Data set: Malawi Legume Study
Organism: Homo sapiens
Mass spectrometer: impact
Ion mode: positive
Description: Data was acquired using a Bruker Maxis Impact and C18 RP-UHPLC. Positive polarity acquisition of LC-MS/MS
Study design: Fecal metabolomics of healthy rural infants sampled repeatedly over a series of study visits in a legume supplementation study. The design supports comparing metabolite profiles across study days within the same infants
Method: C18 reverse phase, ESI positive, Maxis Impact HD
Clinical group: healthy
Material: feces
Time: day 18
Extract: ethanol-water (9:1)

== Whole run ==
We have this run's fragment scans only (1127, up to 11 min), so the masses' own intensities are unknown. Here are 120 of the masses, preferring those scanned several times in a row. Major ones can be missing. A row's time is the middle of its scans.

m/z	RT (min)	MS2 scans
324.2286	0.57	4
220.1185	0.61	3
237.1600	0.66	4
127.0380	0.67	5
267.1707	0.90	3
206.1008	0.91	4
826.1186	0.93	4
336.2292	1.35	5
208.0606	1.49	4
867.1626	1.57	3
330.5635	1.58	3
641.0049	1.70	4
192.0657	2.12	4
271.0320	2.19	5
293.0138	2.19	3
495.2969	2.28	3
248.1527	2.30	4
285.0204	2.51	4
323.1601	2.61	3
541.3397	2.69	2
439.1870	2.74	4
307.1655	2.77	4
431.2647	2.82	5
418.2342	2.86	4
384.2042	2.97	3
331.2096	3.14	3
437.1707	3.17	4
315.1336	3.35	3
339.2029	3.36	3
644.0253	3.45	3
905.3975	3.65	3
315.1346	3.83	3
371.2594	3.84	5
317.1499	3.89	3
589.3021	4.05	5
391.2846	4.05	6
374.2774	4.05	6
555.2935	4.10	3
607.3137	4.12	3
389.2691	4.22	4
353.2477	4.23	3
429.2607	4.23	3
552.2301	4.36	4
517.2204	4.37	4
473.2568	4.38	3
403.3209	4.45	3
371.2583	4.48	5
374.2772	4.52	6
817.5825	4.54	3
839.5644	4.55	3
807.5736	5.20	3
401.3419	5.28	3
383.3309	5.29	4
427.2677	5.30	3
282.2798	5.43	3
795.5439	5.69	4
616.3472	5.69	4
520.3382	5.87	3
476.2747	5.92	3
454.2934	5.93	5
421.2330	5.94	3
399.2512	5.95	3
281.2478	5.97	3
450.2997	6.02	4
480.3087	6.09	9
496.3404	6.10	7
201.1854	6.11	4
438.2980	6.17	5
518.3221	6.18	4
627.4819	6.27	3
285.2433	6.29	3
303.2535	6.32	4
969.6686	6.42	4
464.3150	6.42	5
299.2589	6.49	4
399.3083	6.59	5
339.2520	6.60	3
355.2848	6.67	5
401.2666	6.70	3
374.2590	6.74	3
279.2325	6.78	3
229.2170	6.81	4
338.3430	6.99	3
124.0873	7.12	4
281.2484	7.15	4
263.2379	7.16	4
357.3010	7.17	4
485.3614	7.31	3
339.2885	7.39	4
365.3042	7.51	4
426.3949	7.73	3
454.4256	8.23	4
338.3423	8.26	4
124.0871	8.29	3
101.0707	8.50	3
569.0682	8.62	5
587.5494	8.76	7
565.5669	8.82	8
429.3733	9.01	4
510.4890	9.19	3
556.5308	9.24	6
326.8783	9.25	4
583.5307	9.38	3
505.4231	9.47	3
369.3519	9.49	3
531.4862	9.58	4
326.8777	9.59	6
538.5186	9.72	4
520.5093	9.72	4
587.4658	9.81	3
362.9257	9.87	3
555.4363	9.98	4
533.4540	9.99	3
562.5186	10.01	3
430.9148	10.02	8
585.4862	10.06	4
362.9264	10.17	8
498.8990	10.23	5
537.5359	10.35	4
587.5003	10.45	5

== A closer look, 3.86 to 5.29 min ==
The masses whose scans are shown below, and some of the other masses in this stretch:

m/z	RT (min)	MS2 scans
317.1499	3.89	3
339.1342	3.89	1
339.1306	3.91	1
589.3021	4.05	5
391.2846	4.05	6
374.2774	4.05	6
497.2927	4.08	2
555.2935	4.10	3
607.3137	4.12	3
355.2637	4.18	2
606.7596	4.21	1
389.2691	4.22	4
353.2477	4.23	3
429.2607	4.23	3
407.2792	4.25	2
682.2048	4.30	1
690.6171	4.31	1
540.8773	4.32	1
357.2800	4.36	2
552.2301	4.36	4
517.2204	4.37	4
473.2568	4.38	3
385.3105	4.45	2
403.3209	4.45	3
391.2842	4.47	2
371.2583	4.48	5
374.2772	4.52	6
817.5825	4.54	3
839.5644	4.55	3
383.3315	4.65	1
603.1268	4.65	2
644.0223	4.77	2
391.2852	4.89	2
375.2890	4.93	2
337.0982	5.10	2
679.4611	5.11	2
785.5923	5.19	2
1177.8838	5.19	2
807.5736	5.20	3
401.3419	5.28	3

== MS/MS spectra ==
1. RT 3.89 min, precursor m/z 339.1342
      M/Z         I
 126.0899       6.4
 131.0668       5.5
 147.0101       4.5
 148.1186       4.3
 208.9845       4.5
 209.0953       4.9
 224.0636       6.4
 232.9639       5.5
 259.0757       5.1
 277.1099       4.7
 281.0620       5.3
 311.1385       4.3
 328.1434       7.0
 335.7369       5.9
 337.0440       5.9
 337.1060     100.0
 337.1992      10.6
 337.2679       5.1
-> Ion formula C17H20N2NaO4+; adduct and structure open. This ion alone may not settle the call. Much of the strong signal is not assigned to this ion.

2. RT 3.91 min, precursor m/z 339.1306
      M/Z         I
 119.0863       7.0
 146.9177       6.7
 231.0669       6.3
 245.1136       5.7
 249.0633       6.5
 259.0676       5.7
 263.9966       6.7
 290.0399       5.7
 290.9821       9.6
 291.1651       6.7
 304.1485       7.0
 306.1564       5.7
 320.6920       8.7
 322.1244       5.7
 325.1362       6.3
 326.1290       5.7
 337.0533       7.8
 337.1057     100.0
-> Tentative composition C17H20N2NaO4+. This ion alone may not settle the call. Much of the strong signal is not assigned to this ion.

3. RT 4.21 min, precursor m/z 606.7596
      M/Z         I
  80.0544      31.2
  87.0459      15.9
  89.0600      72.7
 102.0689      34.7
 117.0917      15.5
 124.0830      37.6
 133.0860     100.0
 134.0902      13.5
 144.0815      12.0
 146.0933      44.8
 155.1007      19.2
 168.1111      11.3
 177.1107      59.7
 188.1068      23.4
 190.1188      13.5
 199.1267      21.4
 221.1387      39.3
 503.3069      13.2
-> Low-mass fragments fit 144.0815 C10H10N+, 89.0600 C4H9O2+.

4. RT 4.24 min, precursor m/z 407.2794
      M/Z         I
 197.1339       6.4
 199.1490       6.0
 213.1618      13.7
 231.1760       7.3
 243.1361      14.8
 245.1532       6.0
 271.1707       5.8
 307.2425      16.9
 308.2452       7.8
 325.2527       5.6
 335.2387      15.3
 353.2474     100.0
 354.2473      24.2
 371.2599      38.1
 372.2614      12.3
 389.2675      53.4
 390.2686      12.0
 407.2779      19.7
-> Formula C24H38O5, ion [M+H]+. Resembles 3-alpha-7-beta-12-keto (CC12C(=O)CC3C(C(O)CC4CC(O)CCC43C)C1CCC2C(C)CCC(=O)O) but not peak for peak; possibly an isomer. Compound class: Lipids and lipid-like molecules / Steroids and steroid derivatives.
Peak assignments:
197.1339 C15H17+
199.1490 C15H19+
231.1760 C16H23O+ (loss of C8H16O4)
245.1532 C16H21O2+ (loss of C8H18O3)
307.2425 C23H31+
325.2527 C23H33O+
335.2387 C24H31O+
353.2474 C24H33O2+ (loss of 3 H2O)
371.2599 C24H35O3+ (loss of 2 H2O)
389.2675 C24H37O4+ (loss of H2O)
407.2779 C24H39O5+ precursor

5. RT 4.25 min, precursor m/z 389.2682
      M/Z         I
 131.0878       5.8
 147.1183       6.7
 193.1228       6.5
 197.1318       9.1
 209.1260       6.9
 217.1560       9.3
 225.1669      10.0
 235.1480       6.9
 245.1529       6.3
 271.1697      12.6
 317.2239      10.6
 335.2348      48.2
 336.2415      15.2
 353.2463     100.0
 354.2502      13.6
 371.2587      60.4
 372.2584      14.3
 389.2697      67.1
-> Comes out with scan 4, and the two masses fit one molecule, C24H38O5, as [M+H]+ there and [M+H-H2O]+ here. The ion is then C24H37O4+.
Peak assignments:
147.1183 C11H15+
193.1228 C12H17O2+ (loss of C12H20O2)
197.1318 C15H17+ (loss of C9H20O4)
245.1529 C16H21O2+ (loss of C8H16O2)
271.1697 C18H23O2+ (loss of C6H14O2)
335.2348 C24H31O+ (loss of 3 H2O)
353.2463 C24H33O2+ (loss of 2 H2O)
371.2587 C24H35O3+ (loss of H2O)
389.2697 C24H37O4+ precursor

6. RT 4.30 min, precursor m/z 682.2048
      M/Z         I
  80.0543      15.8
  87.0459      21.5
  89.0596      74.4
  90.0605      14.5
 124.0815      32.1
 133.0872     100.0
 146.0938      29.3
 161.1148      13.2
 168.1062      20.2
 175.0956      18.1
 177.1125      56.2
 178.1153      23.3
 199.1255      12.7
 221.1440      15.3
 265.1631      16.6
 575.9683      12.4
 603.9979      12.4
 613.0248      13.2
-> Low-mass fragments fit 89.0596 C4H9O2+.

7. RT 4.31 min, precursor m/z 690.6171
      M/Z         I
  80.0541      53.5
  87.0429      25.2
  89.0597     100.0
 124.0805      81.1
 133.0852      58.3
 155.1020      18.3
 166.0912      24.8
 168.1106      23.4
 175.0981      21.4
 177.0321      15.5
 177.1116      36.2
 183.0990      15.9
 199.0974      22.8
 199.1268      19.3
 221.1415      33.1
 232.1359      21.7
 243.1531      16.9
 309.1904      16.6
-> Low-mass fragments fit 89.0597 C4H9O2+, 87.0429 C4H7O2+.

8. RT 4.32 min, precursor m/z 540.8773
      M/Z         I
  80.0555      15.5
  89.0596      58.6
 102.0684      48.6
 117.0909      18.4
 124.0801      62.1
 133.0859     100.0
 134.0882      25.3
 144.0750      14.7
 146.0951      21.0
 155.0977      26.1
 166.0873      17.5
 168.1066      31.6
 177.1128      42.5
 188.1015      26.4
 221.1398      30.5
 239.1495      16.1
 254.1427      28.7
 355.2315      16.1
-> Low-mass fragments fit 89.0596 C4H9O2+.

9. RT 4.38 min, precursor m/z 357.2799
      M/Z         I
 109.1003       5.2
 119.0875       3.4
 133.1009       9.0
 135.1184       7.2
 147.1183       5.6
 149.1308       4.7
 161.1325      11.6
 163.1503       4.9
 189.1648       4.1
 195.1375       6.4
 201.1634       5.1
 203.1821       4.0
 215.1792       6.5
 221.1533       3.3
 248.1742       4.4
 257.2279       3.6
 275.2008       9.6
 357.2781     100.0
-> Ion formula C24H37O2+; adduct and structure open. Likely class: Steroids and steroid derivatives.
Peak assignments:
109.1003 C8H13+
133.1009 C10H13+
147.1183 C11H15+
161.1325 C12H17+ (loss of C12H20O2)
189.1648 C14H21+ (loss of C10H16O2)
195.1375 C12H19O2+ (loss of C12H18)
201.1634 C15H21+ (loss of C9H16O2)
215.1792 C16H23+ (loss of C8H14O2)
221.1533 C14H21O2+ (loss of C10H16)
257.2279 C19H29+ (loss of C5H8O2)
275.2008 C18H27O2+ (loss of C6H10)

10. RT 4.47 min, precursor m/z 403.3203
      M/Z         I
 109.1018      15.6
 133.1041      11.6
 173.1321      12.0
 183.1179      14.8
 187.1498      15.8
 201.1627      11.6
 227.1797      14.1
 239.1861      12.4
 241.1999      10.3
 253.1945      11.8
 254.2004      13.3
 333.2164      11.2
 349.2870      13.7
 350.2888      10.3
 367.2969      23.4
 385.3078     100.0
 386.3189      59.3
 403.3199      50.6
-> Ion formula C26H43O3+; adduct and structure open.
Peak assignments:
109.1018 C8H13+
173.1321 C13H17+
183.1179 C14H15+
187.1498 C14H19+
201.1627 C15H21+
227.1797 C17H23+ (loss of C9H20O3)
349.2870 C26H37+ (loss of 3 H2O)
385.3078 C26H41O2+ (loss of H2O)
403.3199 C26H43O3+ precursor
Possible structures for C26H42O3 [M+H]+ (probability):
7% CC(CCCC(C)(C)O)C1CCC2C(C=CC3=CC(O)CC(O)C3)=CCCC21C
4% CC(CCCC(C)(C)O)C1CCC2C(=CC=C3CC(O)C4OC4C3)CCCC21C
89% not listed

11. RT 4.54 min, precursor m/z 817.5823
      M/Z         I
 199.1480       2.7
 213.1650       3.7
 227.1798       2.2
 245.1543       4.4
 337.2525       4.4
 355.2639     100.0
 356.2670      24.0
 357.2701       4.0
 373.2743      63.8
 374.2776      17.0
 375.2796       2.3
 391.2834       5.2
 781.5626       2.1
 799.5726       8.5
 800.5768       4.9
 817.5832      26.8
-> Ion formula C48H81O10+; adduct and structure open. Likely class: Steroids and steroid derivatives.
Peak assignments:
245.1543 C16H21O2+
337.2525 C24H33O+
355.2639 C24H35O2+
373.2743 C24H37O3+
391.2834 C24H39O4+
799.5726 C48H79O9+ (loss of H2O)
817.5832 C48H81O10+ precursor

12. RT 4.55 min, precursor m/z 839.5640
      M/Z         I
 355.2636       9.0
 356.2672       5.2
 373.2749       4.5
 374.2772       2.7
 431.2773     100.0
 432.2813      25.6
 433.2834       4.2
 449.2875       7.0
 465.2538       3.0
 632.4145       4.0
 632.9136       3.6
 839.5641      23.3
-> Ion formula C48H80NaO10+; adduct and structure open. Likely class: Steroids and steroid derivatives.

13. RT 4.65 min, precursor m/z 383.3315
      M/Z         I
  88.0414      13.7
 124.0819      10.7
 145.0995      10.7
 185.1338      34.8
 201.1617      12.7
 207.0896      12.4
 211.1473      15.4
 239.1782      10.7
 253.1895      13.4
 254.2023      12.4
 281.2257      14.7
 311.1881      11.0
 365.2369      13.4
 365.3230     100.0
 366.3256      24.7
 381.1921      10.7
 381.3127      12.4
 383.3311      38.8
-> Ion formula C27H43O+; adduct and structure open. Likely class: Steroids and steroid derivatives.
Peak assignments:
185.1338 C14H17+ (loss of C13H26O)
211.1473 C16H19+ (loss of C11H24O)
239.1782 C18H23+ (loss of C9H20O)
281.2257 C21H29+ (loss of C6H14O)
365.3230 C27H41+ (loss of H2O)
383.3311 C27H43O+ precursor
Possible structures (probability):
22% cholesta-5,7-dien-3beta,25-diol, CC(CCCC(C)(C)O)C1CCC2C3=CC=C4CC(O)CCC4(C)C3CCC21C as [M+H-H2O]+
5% CC(C)CCCC(C)C1CCC2C3=CC=C4CC(O)CCC4(C)C3=CCC21C as [M+H]+
4% cholesta-5,7-dien-3beta,24S-diol, CC(C)C(O)CCC(C)C1CCC2C3=CC=C4CC(O)CCC4(C)C3CCC21C as [M+H-H2O]+
69% not listed

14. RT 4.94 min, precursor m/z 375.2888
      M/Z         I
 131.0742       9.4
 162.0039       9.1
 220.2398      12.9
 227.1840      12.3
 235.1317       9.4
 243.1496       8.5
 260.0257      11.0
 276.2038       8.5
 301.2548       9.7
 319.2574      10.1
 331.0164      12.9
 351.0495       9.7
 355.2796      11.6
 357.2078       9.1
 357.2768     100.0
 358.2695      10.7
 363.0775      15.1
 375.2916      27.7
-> Ion formula C24H39O3+; adduct and structure open. Likely class: Steroids and steroid derivatives.
Peak assignments:
235.1317 C14H19O3+ (loss of C10H20)
301.2548 C21H33O+ (loss of C3H6O2)
357.2768 C24H37O2+ (loss of H2O)
375.2916 C24H39O3+ precursor

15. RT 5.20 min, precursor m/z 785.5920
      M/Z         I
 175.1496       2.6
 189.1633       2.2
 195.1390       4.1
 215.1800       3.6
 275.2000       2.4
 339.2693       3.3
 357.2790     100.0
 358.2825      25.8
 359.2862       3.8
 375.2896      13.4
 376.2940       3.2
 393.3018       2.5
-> Ion formula C48H81O8+; adduct and structure open. Likely class: Steroids and steroid derivatives.
Peak assignments:
195.1390 C12H19O2+
357.2790 C24H37O2+
375.2896 C24H39O3+

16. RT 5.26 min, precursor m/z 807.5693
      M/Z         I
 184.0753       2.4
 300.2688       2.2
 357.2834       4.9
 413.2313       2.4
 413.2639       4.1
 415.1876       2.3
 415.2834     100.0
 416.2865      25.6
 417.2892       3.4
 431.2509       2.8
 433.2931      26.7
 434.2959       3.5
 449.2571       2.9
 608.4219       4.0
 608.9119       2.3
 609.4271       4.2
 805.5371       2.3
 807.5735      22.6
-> Ion formula C48H80NaO8+; adduct and structure open. Likely class: Steroids and steroid derivatives.
Peak assignments:
413.2639 C24H38NaO4+
807.5735 C48H80NaO8+ precursor

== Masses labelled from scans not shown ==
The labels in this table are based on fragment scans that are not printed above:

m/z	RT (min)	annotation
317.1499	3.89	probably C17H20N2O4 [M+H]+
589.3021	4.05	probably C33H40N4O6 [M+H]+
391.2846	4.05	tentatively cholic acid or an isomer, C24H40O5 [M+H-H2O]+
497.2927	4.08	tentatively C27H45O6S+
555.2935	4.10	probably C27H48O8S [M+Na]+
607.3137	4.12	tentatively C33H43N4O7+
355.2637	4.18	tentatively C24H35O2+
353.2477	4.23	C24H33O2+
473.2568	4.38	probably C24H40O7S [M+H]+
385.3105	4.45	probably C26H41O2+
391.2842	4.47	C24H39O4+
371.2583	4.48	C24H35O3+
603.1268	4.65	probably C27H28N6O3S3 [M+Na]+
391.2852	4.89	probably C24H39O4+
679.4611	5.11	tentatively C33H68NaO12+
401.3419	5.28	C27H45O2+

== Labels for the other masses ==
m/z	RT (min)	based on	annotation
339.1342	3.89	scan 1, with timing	probably [M+Na]+ of the molecule that gives 317.1499 (C17H20N2O4)
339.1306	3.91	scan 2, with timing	probably [M+Na]+ of the molecule that gives 317.1499 (C17H20N2O4)
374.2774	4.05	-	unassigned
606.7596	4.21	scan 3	unassigned
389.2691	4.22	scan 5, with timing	probably [M+H-H2O]+ of the molecule that gives 407.2792 (tentatively 3-alpha-7-beta-12-keto or an isomer)
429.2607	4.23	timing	probably [M+Na]+ of the molecule that gives 407.2792 (tentatively 3-alpha-7-beta-12-keto or an isomer)
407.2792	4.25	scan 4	tentatively 3-alpha-7-beta-12-keto or an isomer, C24H38O5 [M+H]+
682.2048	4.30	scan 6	unassigned
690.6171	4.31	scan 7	unassigned
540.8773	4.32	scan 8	unassigned
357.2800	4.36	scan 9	C24H37O2+
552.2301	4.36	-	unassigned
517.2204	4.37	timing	probably [M+2Na-H]+ of the molecule that gives 473.2568 (C24H40O7S)
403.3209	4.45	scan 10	C26H43O3+
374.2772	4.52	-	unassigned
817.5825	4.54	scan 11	C48H81O10+
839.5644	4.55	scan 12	C48H80NaO10+
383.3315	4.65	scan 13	C27H43O+
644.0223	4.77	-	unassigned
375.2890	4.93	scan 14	C24H39O3+
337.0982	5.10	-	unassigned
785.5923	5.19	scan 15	C48H81O8+
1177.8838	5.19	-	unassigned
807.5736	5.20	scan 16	C48H80NaO8+

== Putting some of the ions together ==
- At 3.89 min, 3 masses probably come from one molecule, C17H20N2O4: 317.1499 [M+H]+, 339.1306 [M+Na]+ and 339.1342 [M+Na]+.
- At 4.25 min, 3 masses probably come from one molecule, tentatively 3-alpha-7-beta-12-keto or an isomer (C24H38O5): 407.2792 [M+H]+, 429.2607 [M+Na]+ and 389.2691 [M+H-H2O]+.
- At 4.38 min, 2 masses probably come from one molecule, C24H40O7S: 473.2568 [M+H]+ and 517.2204 [M+2Na-H]+.